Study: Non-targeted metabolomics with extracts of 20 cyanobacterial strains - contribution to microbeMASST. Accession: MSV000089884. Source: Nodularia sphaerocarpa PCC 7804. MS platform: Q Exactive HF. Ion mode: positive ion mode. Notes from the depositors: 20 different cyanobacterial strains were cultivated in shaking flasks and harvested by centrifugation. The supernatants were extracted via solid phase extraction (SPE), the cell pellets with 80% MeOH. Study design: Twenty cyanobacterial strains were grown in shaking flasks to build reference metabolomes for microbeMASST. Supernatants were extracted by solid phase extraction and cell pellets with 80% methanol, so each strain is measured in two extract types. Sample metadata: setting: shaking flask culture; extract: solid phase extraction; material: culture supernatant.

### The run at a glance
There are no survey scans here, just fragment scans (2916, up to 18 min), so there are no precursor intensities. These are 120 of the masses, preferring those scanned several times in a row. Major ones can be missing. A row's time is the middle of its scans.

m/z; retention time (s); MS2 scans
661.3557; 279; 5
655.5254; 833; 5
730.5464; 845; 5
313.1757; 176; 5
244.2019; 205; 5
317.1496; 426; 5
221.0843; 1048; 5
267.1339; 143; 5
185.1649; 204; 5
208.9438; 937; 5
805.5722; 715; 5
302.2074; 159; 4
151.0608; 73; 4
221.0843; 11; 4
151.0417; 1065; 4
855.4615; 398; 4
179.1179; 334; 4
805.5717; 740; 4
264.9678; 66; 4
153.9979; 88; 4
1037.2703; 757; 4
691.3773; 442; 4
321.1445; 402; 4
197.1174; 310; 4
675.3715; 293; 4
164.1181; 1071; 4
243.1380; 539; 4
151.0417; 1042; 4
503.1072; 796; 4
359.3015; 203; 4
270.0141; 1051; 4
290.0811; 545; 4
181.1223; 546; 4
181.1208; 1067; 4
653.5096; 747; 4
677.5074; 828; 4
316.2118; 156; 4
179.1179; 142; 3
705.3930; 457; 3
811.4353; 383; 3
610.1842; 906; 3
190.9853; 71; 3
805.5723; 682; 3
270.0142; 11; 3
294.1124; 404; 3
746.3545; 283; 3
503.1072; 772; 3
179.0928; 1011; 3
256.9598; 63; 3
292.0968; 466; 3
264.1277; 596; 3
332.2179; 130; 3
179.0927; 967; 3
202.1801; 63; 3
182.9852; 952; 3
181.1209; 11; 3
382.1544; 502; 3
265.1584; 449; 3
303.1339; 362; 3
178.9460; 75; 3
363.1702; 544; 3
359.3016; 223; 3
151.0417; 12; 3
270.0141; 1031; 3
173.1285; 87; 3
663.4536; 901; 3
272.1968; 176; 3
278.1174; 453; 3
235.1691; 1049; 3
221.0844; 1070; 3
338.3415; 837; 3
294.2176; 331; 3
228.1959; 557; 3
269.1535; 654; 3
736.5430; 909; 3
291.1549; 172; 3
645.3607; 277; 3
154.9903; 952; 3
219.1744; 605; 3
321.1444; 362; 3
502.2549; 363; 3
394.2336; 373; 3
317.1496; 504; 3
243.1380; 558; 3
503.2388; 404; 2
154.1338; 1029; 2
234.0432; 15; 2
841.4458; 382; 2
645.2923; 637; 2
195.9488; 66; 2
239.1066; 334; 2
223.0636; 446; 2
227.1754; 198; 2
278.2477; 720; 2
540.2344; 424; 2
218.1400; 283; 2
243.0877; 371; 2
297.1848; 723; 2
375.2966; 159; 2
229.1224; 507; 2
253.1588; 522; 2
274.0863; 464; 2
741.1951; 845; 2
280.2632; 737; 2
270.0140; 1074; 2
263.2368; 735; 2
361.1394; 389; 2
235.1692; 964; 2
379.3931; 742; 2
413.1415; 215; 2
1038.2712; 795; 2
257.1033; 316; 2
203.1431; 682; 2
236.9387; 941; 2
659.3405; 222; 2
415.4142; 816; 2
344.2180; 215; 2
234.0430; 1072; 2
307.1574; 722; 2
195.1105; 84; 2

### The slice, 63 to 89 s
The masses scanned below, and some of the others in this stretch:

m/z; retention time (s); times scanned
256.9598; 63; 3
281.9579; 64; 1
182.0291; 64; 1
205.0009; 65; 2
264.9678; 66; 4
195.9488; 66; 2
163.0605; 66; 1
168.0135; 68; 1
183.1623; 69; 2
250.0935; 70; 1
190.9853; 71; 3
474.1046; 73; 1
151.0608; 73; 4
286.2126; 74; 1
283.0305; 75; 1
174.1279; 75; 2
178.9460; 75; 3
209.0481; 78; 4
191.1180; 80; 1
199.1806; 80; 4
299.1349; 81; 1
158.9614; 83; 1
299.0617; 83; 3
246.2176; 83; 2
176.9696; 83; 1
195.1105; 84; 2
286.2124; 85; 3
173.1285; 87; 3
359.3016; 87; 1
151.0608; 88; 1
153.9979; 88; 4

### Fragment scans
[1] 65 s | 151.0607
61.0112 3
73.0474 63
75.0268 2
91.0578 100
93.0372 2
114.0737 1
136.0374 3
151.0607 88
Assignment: Tentative composition C6H15S2+.
Possible structures for C6H15S2 [M]+ (probability): CC[S+](CC)CCS (in silico) (0.20); other (0.80)
Peak assignments: 91.0578 C4H11S+ loss of C2H4S; 151.0607 precursor

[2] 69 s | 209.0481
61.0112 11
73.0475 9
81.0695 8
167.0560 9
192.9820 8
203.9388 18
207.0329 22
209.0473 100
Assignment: Reads as siloxane background ion. This scan alone may not settle the call.

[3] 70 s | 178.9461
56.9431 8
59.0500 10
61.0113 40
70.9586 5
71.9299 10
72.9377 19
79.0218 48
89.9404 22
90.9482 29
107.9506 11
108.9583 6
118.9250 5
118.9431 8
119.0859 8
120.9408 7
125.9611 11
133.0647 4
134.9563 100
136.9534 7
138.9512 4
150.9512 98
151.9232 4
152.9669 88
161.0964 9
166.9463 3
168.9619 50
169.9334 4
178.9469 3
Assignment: Reads as inorganic or metal-containing ion.

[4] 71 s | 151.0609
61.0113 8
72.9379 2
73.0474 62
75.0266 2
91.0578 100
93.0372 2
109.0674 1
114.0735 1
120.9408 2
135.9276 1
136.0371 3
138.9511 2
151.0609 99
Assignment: Tentative composition C6H15S2+.
Possible structures for C6H15S2 [M]+ (probability): CC[S+](CC)CCS (in silico) (0.20); other (0.80)
Peak assignments: 61.0113 C2H5S+ loss of C4H10S; 91.0578 C4H11S+ loss of C2H4S; 151.0609 precursor

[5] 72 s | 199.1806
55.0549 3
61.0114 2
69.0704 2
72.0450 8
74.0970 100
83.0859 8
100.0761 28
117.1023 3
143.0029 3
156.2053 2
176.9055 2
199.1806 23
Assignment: Likely formula C11H22N2O ([M+H]+, ion C11H23N2O+).
Possible structures for C11H22N2O [M+H]+ (probability): 3-cyclohexyl-1,1-diethylurea, CCN(CC)C(=O)NC1CCCCC1 (0.20); other (0.80)
Peak assignments: 72.0450 C3H6NO+; 74.0970 C4H12N+; 83.0859 C6H11+; 100.0761 C5H10NO+ loss of C6H13N; 199.1806 precursor

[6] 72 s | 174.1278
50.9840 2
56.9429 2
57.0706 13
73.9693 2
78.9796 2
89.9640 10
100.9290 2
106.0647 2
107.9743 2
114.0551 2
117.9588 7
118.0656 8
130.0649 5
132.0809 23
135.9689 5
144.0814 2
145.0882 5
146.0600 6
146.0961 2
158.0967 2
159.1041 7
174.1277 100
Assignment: Tentatively 2,2,4-Trimethyl-1,2-dihydroquinoline, CC1=CC(C)(C)Nc2ccccc21 (C12H15N, [M+H]+).
Possible structures for C12H15N [M+H]+ (probability): 2,2,4-Trimethyl-1,2-dihydroquinoline, CC1=CC(C)(C)Nc2ccccc21 (0.59); 3-tert-butyl-1H-indole, CC(C)(C)c1c[nH]c2ccccc12 (0.06); 2-tert-butyl-3H-indole, CC(C)(C)C1=Nc2ccccc2C1 (0.04); other (0.31)
Peak assignments: 57.0706 C4H9+; 106.0647 C7H8N+ loss of C5H8; 118.0656 C8H8N+ loss of C4H8; 130.0649 C9H8N+ loss of C3H8; 132.0809 C9H10N+ loss of C3H6; 144.0814 C10H10N+ loss of C2H6; 145.0882 C10H11N+•; 146.0961 C10H12N+ loss of C2H4; 158.0967 C11H12N+ loss of CH4; 159.1041 C11H13N+•; 174.1277 precursor

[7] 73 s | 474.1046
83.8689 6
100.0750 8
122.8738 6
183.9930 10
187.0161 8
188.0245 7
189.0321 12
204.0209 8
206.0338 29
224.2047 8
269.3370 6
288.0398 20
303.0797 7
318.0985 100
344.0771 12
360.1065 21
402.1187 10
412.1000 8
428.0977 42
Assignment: Reads as metal adduct ion.

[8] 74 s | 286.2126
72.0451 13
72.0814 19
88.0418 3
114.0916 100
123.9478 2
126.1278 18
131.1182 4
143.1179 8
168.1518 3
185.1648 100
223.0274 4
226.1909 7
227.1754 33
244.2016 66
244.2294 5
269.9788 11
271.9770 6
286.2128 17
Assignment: Likely formula C14H27N3O3 ([M+H]+, ion C14H28N3O3+).
Possible structures for C14H27N3O3 [M+H]+ (probability): CC(=O)NCCCCN(CCCCNC(C)=O)C(C)=O (in silico) (0.11); 6-acetamido-N-(4-acetamidobutyl)hexanamide, CC(=O)NCCCCCC(=O)NCCCCNC(C)=O (0.06); CC(=O)NCCCCNCCCCN(C(C)=O)C(C)=O (in silico) (0.05); other (0.78)
Peak assignments: 72.0451 C3H6NO+; 72.0814 C4H10N+; 114.0916 C6H12NO+; 126.1278 C8H16N+; 143.1179 C7H15N2O+; 185.1648 C10H21N2O+; 226.1909 C12H24N3O+ loss of C2H4O2; 227.1754 C12H23N2O2+ loss of C2H5NO; 244.2016 C12H26N3O2+ loss of C2H2O; 286.2128 precursor

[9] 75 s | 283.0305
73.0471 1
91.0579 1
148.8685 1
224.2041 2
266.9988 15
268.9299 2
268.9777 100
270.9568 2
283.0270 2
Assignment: Reads as inorganic or metal-containing ion.

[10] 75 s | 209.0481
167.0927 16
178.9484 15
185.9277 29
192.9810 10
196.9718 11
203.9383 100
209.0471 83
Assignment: Reads as inorganic or metal-containing ion.

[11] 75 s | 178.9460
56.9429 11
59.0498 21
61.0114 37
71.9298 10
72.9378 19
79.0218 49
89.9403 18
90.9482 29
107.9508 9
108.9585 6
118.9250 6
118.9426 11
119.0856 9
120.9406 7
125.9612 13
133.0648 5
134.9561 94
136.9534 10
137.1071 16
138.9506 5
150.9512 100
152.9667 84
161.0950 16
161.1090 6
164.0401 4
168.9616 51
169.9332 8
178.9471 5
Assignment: Reads as inorganic or metal-containing ion.

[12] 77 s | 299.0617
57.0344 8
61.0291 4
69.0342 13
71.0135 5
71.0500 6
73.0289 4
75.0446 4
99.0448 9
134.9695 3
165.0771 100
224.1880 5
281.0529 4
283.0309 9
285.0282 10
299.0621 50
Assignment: Ranked ion formulas (unconfirmed): C10H11N4O7+, score 0.21. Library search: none.

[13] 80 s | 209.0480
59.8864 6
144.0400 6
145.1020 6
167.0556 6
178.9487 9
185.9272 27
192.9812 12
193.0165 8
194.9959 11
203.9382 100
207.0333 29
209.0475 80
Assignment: Reads as inorganic or metal-containing ion. This scan alone may not settle the call.

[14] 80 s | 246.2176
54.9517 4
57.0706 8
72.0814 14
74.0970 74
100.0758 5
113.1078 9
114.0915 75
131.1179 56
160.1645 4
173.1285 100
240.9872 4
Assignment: Ranked ion formulas (unconfirmed): C12H28N3O2+, score 0.79. The first would be C12H27N3O2 as [M+H]+. Assuming C12H28N3O2+: assigned product ions: 173.1285 C8H17N2O2+, 131.1179 C6H15N2O+, 114.0915 C6H12NO+, 113.1078 C6H13N2+, 100.0758 C5H10NO+, 74.0970 C4H12N+, 72.0814 C4H10N+, 57.0706 C4H9+. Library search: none.

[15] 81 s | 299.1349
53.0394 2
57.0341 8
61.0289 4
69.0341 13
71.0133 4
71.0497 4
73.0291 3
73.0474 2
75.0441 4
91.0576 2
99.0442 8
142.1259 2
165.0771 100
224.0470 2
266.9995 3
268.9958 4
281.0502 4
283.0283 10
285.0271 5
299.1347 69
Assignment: Ranked ion formulas (unconfirmed): C12H19N4O5+, score 0.61. The first would be C12H18N4O5 as [M+H]+. Assuming C12H19N4O5+: peaks explained: 99.0442 C5H7O2+, 75.0441 C3H7O2+, 71.0133 C3H3O2+, 69.0341 C4H5O+, 57.0341 C3H5O+. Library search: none. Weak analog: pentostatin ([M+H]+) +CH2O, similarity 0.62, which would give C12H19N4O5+.

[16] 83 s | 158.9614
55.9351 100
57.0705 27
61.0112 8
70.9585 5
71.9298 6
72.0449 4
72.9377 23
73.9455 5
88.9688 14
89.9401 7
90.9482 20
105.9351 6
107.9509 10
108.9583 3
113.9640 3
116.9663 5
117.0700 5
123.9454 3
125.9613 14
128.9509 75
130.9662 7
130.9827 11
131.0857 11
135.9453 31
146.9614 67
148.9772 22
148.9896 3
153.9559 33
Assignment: Reads as salt cluster ion.

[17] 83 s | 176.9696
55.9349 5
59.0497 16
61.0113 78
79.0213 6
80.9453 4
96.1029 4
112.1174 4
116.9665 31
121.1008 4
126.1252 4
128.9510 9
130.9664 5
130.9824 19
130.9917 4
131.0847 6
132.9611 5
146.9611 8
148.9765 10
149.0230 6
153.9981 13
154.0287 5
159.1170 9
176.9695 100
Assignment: Reads as inorganic or metal-containing ion.

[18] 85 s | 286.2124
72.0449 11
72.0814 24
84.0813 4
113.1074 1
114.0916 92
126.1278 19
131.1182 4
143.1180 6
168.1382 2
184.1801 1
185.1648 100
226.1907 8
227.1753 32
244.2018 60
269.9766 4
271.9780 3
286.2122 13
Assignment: Likely formula C14H27N3O3 ([M+H]+, ion C14H28N3O3+).
Possible structures for C14H27N3O3 [M+H]+ (probability): CC(=O)NCCCCN(CCCCNC(C)=O)C(C)=O (in silico) (0.11); 6-acetamido-N-(4-acetamidobutyl)hexanamide, CC(=O)NCCCCCC(=O)NCCCCNC(C)=O (0.06); CC(=O)NCCCCNCCCCN(C(C)=O)C(C)=O (in silico) (0.05); other (0.78)
Peak assignments: 72.0449 C3H6NO+; 72.0814 C4H10N+; 114.0916 C6H12NO+; 126.1278 C8H16N+; 131.1182 C6H15N2O+; 143.1180 C7H15N2O+; 185.1648 C10H21N2O+; 227.1753 C12H23N2O2+ loss of C2H5NO; 244.2018 C12H26N3O2+ loss of C2H2O; 286.2122 precursor

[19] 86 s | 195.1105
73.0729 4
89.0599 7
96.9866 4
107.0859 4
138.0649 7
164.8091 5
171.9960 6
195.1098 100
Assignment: Ion formula C8H16N2NaO2+; adduct and structure open. Another ion of the same compound would help confirm this.

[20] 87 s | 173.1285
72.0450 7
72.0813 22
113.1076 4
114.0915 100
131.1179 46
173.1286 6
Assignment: [M+H]+ of N-(4-acetamidobutyl)acetamide (C8H16N2O2); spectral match. CC(=O)NCCCCNC(C)=O.
Peak assignments: 72.0450 C3H6NO+; 72.0813 C4H10N+; 113.1076 C6H13N2+ loss of C2H4O2; 114.0915 C6H12NO+ from *CCCCNC(C)=O; 131.1179 C6H15N2O+ loss of C2H2O; 173.1286 precursor

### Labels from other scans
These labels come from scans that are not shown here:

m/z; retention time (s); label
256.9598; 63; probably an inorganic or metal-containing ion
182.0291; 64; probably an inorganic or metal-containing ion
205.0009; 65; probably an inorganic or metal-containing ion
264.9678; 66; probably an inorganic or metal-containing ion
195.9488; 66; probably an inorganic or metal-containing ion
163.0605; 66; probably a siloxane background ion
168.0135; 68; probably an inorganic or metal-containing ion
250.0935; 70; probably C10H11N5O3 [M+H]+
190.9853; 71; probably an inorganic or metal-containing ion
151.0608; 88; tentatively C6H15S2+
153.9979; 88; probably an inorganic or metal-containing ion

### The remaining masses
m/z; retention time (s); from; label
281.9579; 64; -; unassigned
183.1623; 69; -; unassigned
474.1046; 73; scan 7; probably a metal adduct ion
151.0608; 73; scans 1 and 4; tentatively C6H15S2+
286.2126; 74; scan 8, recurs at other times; probably C14H27N3O3 [M+H]+ (perhaps background, or a peak's tail)
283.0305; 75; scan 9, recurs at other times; probably an inorganic or metal-containing ion (perhaps background, or a peak's tail)
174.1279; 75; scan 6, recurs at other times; tentatively 2,2,4-Trimethyl-1,2-dihydroquinoline, C12H15N [M+H]+, usually a lab contaminant (perhaps background, or a peak's tail)
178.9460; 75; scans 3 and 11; probably an inorganic or metal-containing ion
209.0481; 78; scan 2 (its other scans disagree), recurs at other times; probably a siloxane background ion (perhaps background, or a peak's tail)
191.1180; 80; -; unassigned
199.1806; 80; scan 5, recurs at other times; probably C11H22N2O [M+H]+ (perhaps background, or a peak's tail)
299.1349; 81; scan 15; unassigned
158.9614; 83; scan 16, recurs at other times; probably a salt cluster ion (perhaps background, or a peak's tail)
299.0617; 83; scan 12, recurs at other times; unassigned (perhaps background, or a peak's tail)
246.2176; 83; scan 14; unassigned
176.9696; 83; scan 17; probably an inorganic or metal-containing ion
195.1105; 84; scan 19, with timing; probably [M+Na]+ of the molecule that gives 173.1285 (putatively N-(4-acetamidobutyl)acetamide)
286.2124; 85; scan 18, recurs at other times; probably C14H27N3O3 [M+H]+ (perhaps background, or a peak's tail)
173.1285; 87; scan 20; putatively N-(4-acetamidobutyl)acetamide, C8H16N2O2 [M+H]+
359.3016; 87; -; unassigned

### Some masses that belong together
- At 87 s, 2 masses probably come from one molecule, putatively N-(4-acetamidobutyl)acetamide (C8H16N2O2): 173.1285 [M+H]+ and 195.1105 [M+Na]+.